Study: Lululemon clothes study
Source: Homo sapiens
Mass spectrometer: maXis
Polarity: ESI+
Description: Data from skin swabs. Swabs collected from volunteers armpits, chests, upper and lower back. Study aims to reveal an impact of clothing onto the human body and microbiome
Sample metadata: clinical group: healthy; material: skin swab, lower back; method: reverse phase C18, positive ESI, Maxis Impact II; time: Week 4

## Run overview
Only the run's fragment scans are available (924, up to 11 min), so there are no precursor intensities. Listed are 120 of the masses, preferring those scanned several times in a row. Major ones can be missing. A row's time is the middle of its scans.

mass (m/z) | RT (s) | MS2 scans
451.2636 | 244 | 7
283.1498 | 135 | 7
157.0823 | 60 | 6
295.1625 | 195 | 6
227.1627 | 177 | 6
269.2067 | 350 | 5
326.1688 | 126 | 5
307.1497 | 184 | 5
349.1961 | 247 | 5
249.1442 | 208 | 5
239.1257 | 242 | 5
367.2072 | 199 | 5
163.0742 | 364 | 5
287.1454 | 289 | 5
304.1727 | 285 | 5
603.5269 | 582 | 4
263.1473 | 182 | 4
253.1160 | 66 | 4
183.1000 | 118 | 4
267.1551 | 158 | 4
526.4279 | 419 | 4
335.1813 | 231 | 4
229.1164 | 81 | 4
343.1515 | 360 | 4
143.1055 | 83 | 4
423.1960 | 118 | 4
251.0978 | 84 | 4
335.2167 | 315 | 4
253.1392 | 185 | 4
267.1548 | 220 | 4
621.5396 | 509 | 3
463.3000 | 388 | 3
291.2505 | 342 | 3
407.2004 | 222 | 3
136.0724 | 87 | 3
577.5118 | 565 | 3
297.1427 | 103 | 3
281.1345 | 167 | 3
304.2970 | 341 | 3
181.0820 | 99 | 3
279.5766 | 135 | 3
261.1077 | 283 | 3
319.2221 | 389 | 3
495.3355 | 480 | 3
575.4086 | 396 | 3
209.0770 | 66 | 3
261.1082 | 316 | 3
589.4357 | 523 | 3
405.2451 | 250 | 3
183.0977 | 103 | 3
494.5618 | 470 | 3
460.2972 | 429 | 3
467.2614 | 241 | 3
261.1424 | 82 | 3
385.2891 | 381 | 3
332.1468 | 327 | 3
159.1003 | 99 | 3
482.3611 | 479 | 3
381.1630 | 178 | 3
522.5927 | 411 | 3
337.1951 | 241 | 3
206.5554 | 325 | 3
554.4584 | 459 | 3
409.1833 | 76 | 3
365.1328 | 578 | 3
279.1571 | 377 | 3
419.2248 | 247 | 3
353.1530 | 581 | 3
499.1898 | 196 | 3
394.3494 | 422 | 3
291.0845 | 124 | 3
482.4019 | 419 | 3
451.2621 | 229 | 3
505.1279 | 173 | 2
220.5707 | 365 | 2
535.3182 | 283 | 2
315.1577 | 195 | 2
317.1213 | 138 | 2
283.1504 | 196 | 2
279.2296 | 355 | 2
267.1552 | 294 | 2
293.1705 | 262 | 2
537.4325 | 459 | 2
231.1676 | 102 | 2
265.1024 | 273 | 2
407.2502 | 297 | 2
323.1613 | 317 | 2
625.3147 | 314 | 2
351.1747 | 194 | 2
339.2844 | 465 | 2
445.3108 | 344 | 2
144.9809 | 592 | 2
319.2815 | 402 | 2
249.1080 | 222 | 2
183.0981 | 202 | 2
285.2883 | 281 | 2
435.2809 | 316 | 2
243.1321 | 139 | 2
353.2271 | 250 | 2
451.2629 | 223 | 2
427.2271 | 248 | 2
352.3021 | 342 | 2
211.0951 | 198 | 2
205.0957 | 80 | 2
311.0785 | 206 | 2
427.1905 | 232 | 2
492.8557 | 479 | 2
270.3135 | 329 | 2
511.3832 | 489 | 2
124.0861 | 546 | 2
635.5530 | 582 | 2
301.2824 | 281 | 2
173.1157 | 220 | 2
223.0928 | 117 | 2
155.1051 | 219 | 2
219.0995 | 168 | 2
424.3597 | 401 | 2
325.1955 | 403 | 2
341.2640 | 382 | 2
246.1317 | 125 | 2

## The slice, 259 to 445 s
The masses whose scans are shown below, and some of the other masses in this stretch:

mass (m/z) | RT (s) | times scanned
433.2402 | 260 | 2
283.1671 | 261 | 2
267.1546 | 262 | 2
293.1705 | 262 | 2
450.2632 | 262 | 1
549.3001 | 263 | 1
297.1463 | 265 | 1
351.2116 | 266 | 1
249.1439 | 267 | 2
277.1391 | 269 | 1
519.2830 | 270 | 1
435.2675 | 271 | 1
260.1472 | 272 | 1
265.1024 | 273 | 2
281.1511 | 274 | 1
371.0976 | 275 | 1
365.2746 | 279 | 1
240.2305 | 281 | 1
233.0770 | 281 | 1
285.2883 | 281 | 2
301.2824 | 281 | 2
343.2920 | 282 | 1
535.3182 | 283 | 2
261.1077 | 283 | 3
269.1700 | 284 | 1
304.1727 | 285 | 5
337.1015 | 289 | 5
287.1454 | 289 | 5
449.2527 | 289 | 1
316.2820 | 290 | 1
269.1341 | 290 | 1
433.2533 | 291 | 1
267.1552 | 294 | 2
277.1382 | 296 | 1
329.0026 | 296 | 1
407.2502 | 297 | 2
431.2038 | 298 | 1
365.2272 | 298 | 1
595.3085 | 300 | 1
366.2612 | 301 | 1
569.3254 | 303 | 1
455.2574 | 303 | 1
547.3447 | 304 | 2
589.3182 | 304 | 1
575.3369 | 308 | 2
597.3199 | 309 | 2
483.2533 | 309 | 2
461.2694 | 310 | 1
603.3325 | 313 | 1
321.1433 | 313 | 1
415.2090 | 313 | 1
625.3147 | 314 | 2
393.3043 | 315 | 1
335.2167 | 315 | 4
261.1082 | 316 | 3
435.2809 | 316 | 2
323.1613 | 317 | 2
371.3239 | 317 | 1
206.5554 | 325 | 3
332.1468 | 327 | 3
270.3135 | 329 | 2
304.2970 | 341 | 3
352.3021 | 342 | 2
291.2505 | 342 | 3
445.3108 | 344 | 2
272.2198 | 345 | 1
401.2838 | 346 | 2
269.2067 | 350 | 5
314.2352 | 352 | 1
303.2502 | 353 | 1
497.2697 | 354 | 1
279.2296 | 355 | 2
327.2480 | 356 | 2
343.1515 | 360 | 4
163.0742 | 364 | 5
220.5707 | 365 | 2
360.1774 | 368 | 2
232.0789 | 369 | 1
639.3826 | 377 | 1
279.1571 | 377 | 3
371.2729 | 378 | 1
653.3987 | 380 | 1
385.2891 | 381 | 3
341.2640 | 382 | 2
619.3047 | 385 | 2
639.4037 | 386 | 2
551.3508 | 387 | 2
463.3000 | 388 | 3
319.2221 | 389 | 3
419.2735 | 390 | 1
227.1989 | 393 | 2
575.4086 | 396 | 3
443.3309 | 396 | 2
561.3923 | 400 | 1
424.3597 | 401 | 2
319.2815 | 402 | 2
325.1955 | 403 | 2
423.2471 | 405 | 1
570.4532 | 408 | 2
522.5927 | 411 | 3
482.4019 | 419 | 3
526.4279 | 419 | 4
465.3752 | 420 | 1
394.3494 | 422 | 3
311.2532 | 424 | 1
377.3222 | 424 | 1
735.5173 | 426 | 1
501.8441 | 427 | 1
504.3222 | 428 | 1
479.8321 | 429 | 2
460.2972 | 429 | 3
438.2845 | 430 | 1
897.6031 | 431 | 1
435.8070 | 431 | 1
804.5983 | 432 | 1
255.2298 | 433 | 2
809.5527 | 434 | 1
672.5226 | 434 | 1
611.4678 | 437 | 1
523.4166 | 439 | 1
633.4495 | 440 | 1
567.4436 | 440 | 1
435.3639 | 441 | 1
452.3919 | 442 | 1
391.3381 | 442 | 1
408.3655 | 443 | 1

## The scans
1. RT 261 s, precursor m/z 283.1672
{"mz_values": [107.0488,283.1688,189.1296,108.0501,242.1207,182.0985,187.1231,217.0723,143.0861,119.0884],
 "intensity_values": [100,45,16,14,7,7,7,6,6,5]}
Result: Likely formula C19H22O2 ([M+H]+, ion C19H23O2+). This scan alone may not settle the call.
Peak assignments: 283.1688: precursor; 189.1296: C13H17O+ (loss of C6H6O); 143.0861: C11H11+; 107.0488: C7H7O+

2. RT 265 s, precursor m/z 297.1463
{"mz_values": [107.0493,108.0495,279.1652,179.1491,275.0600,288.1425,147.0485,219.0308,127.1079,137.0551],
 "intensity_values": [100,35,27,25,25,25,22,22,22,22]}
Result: The ion is C19H21O3+. This scan alone may not settle the call. Much of the strong signal is not assigned to this ion.

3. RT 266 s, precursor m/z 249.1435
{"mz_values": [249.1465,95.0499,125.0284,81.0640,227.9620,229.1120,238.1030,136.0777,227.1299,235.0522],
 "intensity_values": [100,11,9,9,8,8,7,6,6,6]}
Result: Tentative composition C13H22NaO3+. Another ion of the same compound would help confirm this.

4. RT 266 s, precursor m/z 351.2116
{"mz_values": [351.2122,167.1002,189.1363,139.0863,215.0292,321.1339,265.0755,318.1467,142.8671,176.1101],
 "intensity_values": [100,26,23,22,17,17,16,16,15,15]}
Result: Tentative composition C18H32NaO5+. Another ion of the same compound would help confirm this. Much of the strong signal is not assigned to this ion.

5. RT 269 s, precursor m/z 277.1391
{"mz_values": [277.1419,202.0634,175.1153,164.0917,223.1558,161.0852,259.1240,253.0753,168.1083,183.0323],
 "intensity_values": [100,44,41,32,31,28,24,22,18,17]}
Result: Tentative composition C14H22NaO4+. Another ion of the same compound would help confirm this. Much of the strong signal is not assigned to this ion.

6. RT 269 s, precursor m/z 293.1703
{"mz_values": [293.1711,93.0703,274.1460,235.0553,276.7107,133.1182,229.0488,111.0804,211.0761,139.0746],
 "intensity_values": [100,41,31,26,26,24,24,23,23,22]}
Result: No confident formula. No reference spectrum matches.

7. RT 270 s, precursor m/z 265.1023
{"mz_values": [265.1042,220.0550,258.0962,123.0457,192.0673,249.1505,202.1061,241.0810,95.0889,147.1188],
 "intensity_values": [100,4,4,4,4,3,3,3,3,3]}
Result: Tentative composition C12H18NaO5+. Another ion of the same compound would help confirm this.

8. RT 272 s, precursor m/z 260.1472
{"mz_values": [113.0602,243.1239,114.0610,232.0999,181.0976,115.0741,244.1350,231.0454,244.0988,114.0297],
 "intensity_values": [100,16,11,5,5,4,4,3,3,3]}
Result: Tentative composition C12H22NO5+. This scan alone may not settle the call.
Peak assignments: 243.1239: C12H19O5+ (loss of NH3); 115.0741: C6H11O2+; 113.0602: C6H9O2+

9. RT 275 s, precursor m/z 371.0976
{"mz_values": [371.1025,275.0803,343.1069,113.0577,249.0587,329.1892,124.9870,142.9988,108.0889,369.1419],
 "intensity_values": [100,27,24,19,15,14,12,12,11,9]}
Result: Ranked ion formulas (unconfirmed): C13H21N2NaO7P+, score 0.09. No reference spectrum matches.

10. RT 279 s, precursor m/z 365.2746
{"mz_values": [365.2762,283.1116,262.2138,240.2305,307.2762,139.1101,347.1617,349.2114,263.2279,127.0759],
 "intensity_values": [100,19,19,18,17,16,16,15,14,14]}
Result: Tentative composition C19H38N2NaO3+.

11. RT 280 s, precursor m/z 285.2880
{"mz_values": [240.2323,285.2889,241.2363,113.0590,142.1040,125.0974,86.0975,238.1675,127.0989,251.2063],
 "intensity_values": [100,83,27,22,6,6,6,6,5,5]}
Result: Likely formula C17H36N2O ([M+H]+, ion C17H37N2O+). This scan alone may not settle the call.
Possible structures for C17H36N2O [M+H]+ (probability): N-[2-(dimethylamino)ethyl]tridecanamide, CCCCCCCCCCCCC(=O)NCCN(C)C, p=0.06; N-[3-(Dimethylamino)propyl]dodecanamide, CCCCCCCCCCCC(=O)NCCCN(C)C, p=0.04; N-[3-(ethylamino)propyl]dodecanamide, CCCCCCCCCCCC(=O)NCCCNCC, p=0.04; none of these, p=0.86
Peak assignments: 285.2889: precursor; 240.2323: C15H30NO+ (loss of C2H7N); 125.0974: C8H13O+; 86.0975: C5H12N+

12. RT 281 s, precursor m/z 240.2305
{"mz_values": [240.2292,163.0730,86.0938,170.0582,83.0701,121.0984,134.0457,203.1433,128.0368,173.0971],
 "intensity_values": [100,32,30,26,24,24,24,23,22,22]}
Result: Tentative composition C15H30NO+. This scan alone may not settle the call. Much of the strong signal is not assigned to this ion.

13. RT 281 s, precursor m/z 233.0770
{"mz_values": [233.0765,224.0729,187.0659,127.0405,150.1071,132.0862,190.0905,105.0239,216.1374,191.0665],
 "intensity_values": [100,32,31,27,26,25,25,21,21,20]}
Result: Tentative composition C11H14NaO4+. Another ion of the same compound would help confirm this.

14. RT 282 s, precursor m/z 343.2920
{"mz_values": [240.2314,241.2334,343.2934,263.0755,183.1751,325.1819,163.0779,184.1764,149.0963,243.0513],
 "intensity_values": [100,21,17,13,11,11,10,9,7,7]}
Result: The ion is C19H39N2O3+. Class: Carboxylic acids and derivatives. This scan alone may not settle the call.
Peak assignments: 343.2934: precursor; 240.2314: C15H30NO+; 183.1751: C12H23O+; 149.0963: C10H13O+

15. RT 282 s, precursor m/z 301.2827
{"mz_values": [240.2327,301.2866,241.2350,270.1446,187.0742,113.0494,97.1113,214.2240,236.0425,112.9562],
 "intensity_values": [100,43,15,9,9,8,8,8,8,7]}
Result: Likely formula C17H36N2O2 ([M+H]+, ion C17H37N2O2+). This scan alone may not settle the call.
Possible structures for C17H36N2O2 [M+H]+ (probability): lauramidopropyl dimethylamine oxide, CCCCCCCCCCCC(=O)NCCC[N+](C)(C)[O-], p=0.45; none of these, p=0.55
Peak assignments: 301.2866: precursor; 240.2327: C15H30NO+ (loss of C2H7NO)

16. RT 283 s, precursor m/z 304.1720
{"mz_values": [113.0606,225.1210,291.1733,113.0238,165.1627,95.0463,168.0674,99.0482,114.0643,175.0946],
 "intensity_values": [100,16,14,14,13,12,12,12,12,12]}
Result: Tentative composition C14H26NO6+. This scan alone may not settle the call.
Possible structures for C14H22O6 [M+NH4]+ (probability): C=C(C)C(=O)OCCOCCOCCOC(=O)C(=C)C, p=0.31; CC=CC(=O)OCCOCCOCCOC(=O)C=CC, p=0.03; none of these, p=0.66
Peak assignments: 175.0946: C8H15O4+; 165.1627: C12H21+; 113.0606: C6H9O2+; 113.0238: C5H5O3+

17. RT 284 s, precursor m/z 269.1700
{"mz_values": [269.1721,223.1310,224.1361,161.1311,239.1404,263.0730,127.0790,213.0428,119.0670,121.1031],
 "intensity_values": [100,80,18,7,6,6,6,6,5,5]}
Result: Small ions: 121.1031 C9H13+. No confident formula. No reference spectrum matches.

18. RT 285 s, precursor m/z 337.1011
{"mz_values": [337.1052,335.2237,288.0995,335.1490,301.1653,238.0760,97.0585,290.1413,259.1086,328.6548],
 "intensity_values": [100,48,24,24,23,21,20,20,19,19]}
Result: No confident formula. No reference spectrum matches.

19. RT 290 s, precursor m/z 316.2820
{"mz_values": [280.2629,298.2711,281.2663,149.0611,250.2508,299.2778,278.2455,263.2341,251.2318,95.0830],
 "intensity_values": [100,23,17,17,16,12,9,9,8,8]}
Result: Tentative composition C18H38NO3+.
Peak assignments: 298.2711: C18H36NO2+ (loss of H2O); 280.2629: C18H34NO+ (loss of 2 H2O); 263.2341: C18H31O+ (loss of 2 H2O + NH3); 250.2508: C17H32N+

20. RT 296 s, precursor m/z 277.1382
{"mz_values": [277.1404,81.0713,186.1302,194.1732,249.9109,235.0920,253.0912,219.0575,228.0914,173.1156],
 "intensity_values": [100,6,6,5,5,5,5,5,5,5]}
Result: Tentative composition C14H22NaO4+. Another ion of the same compound would help confirm this.

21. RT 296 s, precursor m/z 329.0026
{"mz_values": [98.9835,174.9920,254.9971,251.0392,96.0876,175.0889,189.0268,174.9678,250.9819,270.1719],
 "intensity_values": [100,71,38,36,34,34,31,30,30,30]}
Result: [M+K]+ of C10H14N2O4S2; best candidate, uncertain: sultiame, NS(=O)(=O)c1ccc(N2CCCCS2(=O)=O)cc1. This scan alone may not settle the call.
Possible structures for C10H14N2O4S2 [M+K]+ (probability): sultiame, NS(=O)(=O)c1ccc(N2CCCCS2(=O)=O)cc1, p=0.52; none of these, p=0.48
Peak assignments: 250.9819: C6H12KO4S2+ (loss of C4H2N2); 189.0268: C4H10KN2O4+; 98.9835: C2H4KO2+

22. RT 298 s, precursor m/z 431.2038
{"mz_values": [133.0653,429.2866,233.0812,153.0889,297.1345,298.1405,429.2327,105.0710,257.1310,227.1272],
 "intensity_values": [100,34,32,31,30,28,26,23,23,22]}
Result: The ion is C24H31O7+. This scan alone may not settle the call.

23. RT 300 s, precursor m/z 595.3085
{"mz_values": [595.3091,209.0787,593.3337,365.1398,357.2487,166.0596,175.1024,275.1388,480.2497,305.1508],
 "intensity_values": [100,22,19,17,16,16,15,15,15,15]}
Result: Tentative composition C29H48NaO11+. Another ion of the same compound would help confirm this.
Peak assignments: 595.3091: precursor; 365.1398: C13H26NaO10+

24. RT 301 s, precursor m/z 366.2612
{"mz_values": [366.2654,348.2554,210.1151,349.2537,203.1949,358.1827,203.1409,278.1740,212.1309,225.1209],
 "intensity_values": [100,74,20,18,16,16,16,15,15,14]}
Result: Tentative composition C21H36NO4+. This scan alone may not settle the call.

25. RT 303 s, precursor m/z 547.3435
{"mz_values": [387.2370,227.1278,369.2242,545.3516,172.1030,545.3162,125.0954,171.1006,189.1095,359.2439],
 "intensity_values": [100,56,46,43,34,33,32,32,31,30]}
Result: Tentative composition C28H51O10+. This scan alone may not settle the call.

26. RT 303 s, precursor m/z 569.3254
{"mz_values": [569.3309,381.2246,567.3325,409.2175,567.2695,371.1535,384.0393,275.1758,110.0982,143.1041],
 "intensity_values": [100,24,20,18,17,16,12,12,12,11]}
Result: Tentative composition C28H50NaO10+. Another ion of the same compound would help confirm this.

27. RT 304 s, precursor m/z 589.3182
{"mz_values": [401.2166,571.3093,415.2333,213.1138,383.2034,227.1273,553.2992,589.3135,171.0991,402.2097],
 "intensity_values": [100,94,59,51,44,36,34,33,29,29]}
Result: Tentative composition C29H49O12+.
Peak assignments: 571.3093: C29H47O11+ (loss of H2O); 553.2992: C29H45O10+ (loss of 2 H2O); 415.2333: C21H35O8+; 401.2166: C20H33O8+; 383.2034: C20H31O7+; 227.1273: C12H19O4+; 213.1138: C11H17O4+

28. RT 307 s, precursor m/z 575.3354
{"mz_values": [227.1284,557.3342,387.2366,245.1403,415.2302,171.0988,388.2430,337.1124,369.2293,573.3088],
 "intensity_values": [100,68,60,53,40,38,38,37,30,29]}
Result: Likely formula C29H50O11 ([M+H]+, ion C29H51O11+). This scan alone may not settle the call.
Peak assignments: 557.3342: C29H49O10+ (loss of H2O); 415.2302: C21H35O8+; 387.2366: C20H35O7+; 369.2293: C20H33O6+; 337.1124: C13H21O10+; 245.1403: C12H21O5+; 227.1284: C12H19O4+

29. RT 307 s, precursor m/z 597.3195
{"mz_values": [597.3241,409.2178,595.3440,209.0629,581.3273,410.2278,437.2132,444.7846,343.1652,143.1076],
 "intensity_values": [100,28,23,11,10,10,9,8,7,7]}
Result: Comes out with scan 28, and the two masses fit one molecule, C29H50O11, as [M+H]+ there and [M+Na]+ here. The ion is then C29H50NaO11+.
Peak assignments: 597.3241: precursor; 437.2132: C21H34NaO8+; 143.1076: C8H15O2+

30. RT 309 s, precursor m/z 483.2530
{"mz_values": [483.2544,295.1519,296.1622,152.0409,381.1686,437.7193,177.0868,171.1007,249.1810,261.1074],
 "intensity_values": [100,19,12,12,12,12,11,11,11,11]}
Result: Tentative composition C23H40NaO9+. Another ion of the same compound would help confirm this.

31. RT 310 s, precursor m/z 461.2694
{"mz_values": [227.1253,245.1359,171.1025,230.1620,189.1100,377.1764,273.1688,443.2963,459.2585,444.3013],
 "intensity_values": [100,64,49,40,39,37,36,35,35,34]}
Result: Tentative composition C23H41O9+. This scan alone may not settle the call. Much of the strong signal is not assigned to this ion.

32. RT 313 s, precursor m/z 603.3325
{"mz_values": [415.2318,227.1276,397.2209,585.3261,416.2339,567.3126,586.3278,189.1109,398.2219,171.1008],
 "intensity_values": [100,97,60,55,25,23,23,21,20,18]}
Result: Tentative composition C30H51O12+.
Peak assignments: 585.3261: C30H49O11+ (loss of H2O); 567.3126: C30H47O10+ (loss of 2 H2O); 415.2318: C21H35O8+; 397.2209: C21H33O7+; 227.1276: C12H19O4+; 189.1109: C9H17O4+; 171.1008: C9H15O3+

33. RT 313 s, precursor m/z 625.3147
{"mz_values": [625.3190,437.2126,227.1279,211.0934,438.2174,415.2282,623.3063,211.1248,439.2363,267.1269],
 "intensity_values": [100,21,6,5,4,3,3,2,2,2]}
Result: Tentative composition C30H50NaO12+.
Peak assignments: 625.3190: precursor; 439.2363: C23H35O8+; 211.0934: C9H16NaO4+

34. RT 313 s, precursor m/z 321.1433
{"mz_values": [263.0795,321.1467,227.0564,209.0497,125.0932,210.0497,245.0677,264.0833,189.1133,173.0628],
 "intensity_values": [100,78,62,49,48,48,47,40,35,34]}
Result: Tentative composition C16H21N2O5+. This spectrum alone may not be enough to confirm it.

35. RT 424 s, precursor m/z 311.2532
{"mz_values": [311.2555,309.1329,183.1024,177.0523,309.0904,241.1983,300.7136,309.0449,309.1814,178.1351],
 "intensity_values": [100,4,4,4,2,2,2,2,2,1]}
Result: The ion is C17H36NaO3+. Another ion of the same compound would help confirm this.

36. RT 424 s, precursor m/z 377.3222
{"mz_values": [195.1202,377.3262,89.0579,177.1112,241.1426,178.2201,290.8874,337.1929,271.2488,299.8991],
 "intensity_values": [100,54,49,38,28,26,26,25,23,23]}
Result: The ion is C21H45O5+. This scan alone may not settle the call. Much of the strong signal is not assigned to this ion.

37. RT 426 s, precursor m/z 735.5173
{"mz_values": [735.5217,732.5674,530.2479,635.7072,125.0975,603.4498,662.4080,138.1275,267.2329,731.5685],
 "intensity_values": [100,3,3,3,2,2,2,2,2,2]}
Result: Tentative composition C37H76NaO12+. Another ion of the same compound would help confirm this.

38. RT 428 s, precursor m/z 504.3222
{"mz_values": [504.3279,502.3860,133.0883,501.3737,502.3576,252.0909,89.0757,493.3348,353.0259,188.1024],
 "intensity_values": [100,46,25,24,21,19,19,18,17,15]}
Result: No confident formula. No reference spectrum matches.

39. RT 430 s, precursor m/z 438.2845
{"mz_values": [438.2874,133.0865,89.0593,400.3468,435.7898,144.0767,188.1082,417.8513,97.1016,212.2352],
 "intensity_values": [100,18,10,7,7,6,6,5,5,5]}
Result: Small ions: 97.1016 C7H13+, 89.0593 C4H9O2+. Commonly read as 89.0593 (polyethylene glycol unit), though other structures fit. No confident formula. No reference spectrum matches.

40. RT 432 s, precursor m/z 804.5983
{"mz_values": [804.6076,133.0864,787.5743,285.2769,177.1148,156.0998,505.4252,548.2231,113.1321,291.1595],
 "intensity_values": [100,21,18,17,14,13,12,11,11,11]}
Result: Tentative composition C40H86NO14+. Another ion of the same compound would help confirm this.

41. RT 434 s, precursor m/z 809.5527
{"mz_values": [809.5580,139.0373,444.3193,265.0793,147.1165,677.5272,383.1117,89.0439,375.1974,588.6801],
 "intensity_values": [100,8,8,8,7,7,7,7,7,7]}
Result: Tentative composition C40H82NaO14+. Another ion of the same compound would help confirm this.

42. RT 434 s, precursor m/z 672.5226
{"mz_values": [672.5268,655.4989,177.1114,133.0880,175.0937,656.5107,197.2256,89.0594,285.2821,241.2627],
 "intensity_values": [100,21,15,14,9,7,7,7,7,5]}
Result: Tentative composition C34H74NO11+.
Peak assignments: 672.5268: precursor; 655.4989: C34H71O11+ (loss of NH3); 285.2821: C18H37O2+; 197.2256: C14H29+; 177.1114: C8H17O4+; 89.0594: C4H9O2+

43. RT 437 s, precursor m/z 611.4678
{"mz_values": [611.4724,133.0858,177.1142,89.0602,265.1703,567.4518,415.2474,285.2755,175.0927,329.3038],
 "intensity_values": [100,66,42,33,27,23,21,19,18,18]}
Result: Tentative composition C32H67O10+.

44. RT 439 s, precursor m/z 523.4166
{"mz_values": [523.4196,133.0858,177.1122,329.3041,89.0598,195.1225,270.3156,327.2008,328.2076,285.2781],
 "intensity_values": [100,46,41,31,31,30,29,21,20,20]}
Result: The ion is C28H59O8+. This scan alone may not settle the call.

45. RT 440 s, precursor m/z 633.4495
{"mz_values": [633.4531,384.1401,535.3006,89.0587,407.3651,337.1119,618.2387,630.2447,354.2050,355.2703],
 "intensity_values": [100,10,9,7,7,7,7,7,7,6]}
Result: Tentative composition C32H66NaO10+. Another ion of the same compound would help confirm this.

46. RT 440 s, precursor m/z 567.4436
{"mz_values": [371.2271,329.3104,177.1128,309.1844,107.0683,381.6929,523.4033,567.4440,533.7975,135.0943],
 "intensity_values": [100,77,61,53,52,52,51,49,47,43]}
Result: Tentative composition C30H63O9+. This scan alone may not settle the call. Much of the strong signal is not assigned to this ion.

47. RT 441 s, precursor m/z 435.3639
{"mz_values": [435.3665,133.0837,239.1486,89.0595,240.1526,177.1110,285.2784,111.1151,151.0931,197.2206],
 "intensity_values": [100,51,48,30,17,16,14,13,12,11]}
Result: Tentative composition C24H51O6+.

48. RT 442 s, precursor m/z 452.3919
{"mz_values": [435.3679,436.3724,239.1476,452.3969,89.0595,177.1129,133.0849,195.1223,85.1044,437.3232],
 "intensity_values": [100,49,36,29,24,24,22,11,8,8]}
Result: Likely formula C24H50O6 ([M+NH4]+, ion C24H54NO6+). Class: Organooxygen compounds. This scan alone may not settle the call.
Possible structures for C24H50O6 [M+NH4]+ (probability): CCCCCCCCCCCCCCOCCOCCOCCOCCOCCO, p=0.47; none of these, p=0.53
Peak assignments: 452.3969: precursor; 435.3679: C24H51O6+ (loss of NH3); 239.1476: C10H23O6+; 195.1223: C8H19O5+

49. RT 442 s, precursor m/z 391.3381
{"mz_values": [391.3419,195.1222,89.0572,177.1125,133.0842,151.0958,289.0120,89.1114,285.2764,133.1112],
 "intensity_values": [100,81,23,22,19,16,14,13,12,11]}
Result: Likely formula C22H46O5 ([M+H]+, ion C22H47O5+). This scan alone may not settle the call.
Possible structures for C22H46O5 [M+H]+ (probability): 2-[2-[2-(2-tetradecoxyethoxy)ethoxy]ethoxy]ethanol, CCCCCCCCCCCCCCOCCOCCOCCOCCO, p=0.31; 1-[2-[2-[2-(2-hexoxyethoxy)ethoxy]ethoxy]ethoxy]octane, CCCCCCCCOCCOCCOCCOCCOCCCCCC, p=0.06; 1-[2-[2-[2-(2-heptoxyethoxy)ethoxy]ethoxy]ethoxy]heptane, CCCCCCCOCCOCCOCCOCCOCCCCCCC, p=0.06; 2-[2-[2-(2-tetradecan-6-yloxyethoxy)ethoxy]ethoxy]ethanol, CCCCCCCCC(CCCCC)OCCOCCOCCOCCO, p=0.06; 2-[2-[2-(2-tetradecan-7-yloxyethoxy)ethoxy]ethoxy]ethanol, CCCCCCCC(CCCCCC)OCCOCCOCCOCCO, p=0.04; none of these, p=0.47
Peak assignments: 391.3419: precursor; 285.2764: C18H37O2+; 195.1222: C8H19O5+; 151.0958: C6H15O4+

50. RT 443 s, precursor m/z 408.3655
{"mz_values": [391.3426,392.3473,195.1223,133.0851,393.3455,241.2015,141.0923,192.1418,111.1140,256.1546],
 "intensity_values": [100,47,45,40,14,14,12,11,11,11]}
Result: Elutes with scan 49, and together they fit one molecule, C22H46O5, as [M+H]+ there and [M+NH4]+ here. So this ion is probably C22H50NO5+.
Peak assignments: 391.3426: C22H47O5+ (loss of NH3); 195.1223: C8H19O5+; 141.0923: C8H13O2+

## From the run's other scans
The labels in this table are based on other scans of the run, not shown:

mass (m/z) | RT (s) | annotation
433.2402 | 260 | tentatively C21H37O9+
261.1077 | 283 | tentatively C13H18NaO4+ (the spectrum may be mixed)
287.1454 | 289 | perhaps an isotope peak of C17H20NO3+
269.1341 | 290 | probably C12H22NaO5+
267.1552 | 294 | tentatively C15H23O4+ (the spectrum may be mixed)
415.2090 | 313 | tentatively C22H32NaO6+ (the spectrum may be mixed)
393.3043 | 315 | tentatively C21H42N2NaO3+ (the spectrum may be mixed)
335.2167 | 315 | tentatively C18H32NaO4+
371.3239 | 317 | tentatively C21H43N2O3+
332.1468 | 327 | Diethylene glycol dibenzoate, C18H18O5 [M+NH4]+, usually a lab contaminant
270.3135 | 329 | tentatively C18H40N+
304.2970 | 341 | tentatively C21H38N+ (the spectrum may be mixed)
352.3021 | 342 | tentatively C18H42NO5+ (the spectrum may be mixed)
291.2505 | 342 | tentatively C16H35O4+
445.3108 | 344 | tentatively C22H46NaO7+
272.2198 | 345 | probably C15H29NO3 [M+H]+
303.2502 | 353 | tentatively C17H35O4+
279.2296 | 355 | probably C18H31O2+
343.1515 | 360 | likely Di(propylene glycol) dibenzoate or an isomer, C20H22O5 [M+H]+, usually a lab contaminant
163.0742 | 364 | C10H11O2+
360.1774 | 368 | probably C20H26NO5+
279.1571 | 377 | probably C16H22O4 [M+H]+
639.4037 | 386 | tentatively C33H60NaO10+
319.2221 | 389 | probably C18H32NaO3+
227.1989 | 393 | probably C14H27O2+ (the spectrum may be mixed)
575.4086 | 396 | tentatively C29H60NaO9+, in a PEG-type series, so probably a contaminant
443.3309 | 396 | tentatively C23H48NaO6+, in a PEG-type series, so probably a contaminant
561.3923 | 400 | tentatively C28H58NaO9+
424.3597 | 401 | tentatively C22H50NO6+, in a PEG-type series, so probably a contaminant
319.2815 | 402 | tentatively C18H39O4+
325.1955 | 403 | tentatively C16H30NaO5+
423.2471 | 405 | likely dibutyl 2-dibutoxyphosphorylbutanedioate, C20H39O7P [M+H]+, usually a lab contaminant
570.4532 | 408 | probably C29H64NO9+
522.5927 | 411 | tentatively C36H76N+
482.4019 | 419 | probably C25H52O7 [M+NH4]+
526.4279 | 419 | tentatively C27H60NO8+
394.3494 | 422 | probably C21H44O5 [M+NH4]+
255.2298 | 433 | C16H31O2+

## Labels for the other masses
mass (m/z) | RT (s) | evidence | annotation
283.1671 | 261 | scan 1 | probably C19H22O2 [M+H]+
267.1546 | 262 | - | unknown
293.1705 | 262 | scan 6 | unknown
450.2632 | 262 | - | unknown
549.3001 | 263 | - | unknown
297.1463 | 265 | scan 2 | probably C19H21O3+ (the spectrum may be mixed)
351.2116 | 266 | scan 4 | tentatively C18H32NaO5+ (the spectrum may be mixed)
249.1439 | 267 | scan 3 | tentatively C13H22NaO3+
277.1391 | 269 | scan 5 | tentatively C14H22NaO4+ (the spectrum may be mixed)
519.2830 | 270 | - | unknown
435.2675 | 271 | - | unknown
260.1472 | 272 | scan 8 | tentatively C12H22NO5+
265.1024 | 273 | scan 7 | tentatively C12H18NaO5+
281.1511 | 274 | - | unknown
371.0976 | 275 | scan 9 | unknown
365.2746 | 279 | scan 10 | tentatively C19H38N2NaO3+
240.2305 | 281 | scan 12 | tentatively C15H30NO+ (the spectrum may be mixed)
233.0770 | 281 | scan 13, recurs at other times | tentatively C11H14NaO4+ (perhaps background, or a peak's tail)
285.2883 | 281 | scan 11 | probably C17H36N2O [M+H]+
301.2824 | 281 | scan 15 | probably C17H36N2O2 [M+H]+
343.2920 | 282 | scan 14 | probably C19H39N2O3+
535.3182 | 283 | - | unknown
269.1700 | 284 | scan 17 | unknown
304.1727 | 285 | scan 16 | tentatively C14H26NO6+
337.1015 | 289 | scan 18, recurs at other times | unknown (perhaps background, or a peak's tail)
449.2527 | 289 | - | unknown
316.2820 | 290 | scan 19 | tentatively C18H38NO3+
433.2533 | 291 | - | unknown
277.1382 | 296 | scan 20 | tentatively C14H22NaO4+
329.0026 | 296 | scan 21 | tentatively sultiame, C10H14N2O4S2 [M+K]+
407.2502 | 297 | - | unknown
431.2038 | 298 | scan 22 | probably C24H31O7+
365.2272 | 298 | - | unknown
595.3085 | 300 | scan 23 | tentatively C29H48NaO11+
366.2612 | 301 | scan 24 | tentatively C21H36NO4+
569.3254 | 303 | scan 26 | tentatively C28H50NaO10+
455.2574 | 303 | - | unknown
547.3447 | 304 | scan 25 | tentatively C28H51O10+
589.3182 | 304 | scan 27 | tentatively C29H49O12+
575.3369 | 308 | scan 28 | probably C29H50O11 [M+H]+
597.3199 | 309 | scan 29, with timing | probably [M+Na]+ of the molecule that gives 575.3369 (C29H50O11)
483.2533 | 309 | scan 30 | tentatively C23H40NaO9+
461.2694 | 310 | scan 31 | tentatively C23H41O9+ (the spectrum may be mixed)
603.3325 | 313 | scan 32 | tentatively C30H51O12+
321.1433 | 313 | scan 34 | tentatively C16H21N2O5+
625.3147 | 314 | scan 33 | tentatively C30H50NaO12+
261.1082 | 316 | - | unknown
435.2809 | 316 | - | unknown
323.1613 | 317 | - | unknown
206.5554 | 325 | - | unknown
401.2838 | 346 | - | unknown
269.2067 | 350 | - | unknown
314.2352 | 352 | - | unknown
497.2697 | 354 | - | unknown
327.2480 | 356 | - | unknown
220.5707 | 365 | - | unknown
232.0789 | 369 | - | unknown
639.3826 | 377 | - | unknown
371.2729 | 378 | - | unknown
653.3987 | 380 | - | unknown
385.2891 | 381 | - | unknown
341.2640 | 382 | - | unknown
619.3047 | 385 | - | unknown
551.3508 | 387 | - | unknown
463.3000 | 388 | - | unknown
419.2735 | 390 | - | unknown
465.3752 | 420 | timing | probably [M+H]+ of the molecule that gives 482.4019 (C25H52O7)
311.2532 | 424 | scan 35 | probably C17H36NaO3+
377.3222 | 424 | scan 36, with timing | probably [M+H]+ of the molecule that gives 394.3494 (C21H44O5)
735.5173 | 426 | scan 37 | tentatively C37H76NaO12+
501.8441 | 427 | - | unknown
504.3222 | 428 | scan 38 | unknown
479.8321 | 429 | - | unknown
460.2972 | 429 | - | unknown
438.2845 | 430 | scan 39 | unknown
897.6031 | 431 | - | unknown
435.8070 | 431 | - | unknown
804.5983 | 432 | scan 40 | tentatively C40H86NO14+
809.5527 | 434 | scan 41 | tentatively C40H82NaO14+
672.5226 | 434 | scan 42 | tentatively C34H74NO11+
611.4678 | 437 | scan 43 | tentatively C32H67O10+
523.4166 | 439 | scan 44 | probably C28H59O8+
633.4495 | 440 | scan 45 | tentatively C32H66NaO10+
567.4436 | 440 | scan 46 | tentatively C30H63O9+ (the spectrum may be mixed)
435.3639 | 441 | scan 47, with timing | probably [M+H]+ of the molecule that gives 452.3919 (C24H50O6)
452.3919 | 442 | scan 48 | probably C24H50O6 [M+NH4]+
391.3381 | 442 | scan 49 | probably C22H46O5 [M+H]+
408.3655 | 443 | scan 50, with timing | probably [M+NH4]+ of the molecule that gives 391.3381 (C22H46O5)

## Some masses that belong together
- At 308 s, 2 masses probably come from one molecule, C29H50O11: 575.3369 [M+H]+ and 597.3199 [M+Na]+.
- At 419 s, 2 masses probably come from one molecule, C25H52O7: 482.4019 [M+NH4]+ and 465.3752 [M+H]+.
- At 422 s, 2 masses probably come from one molecule, C21H44O5: 394.3494 [M+NH4]+ and 377.3222 [M+H]+.
- At 442 s, 2 masses probably come from one molecule, C24H50O6: 452.3919 [M+NH4]+ and 435.3639 [M+H]+.
- At 442 s, 2 masses probably come from one molecule, C22H46O5: 391.3381 [M+H]+ and 408.3655 [M+NH4]+.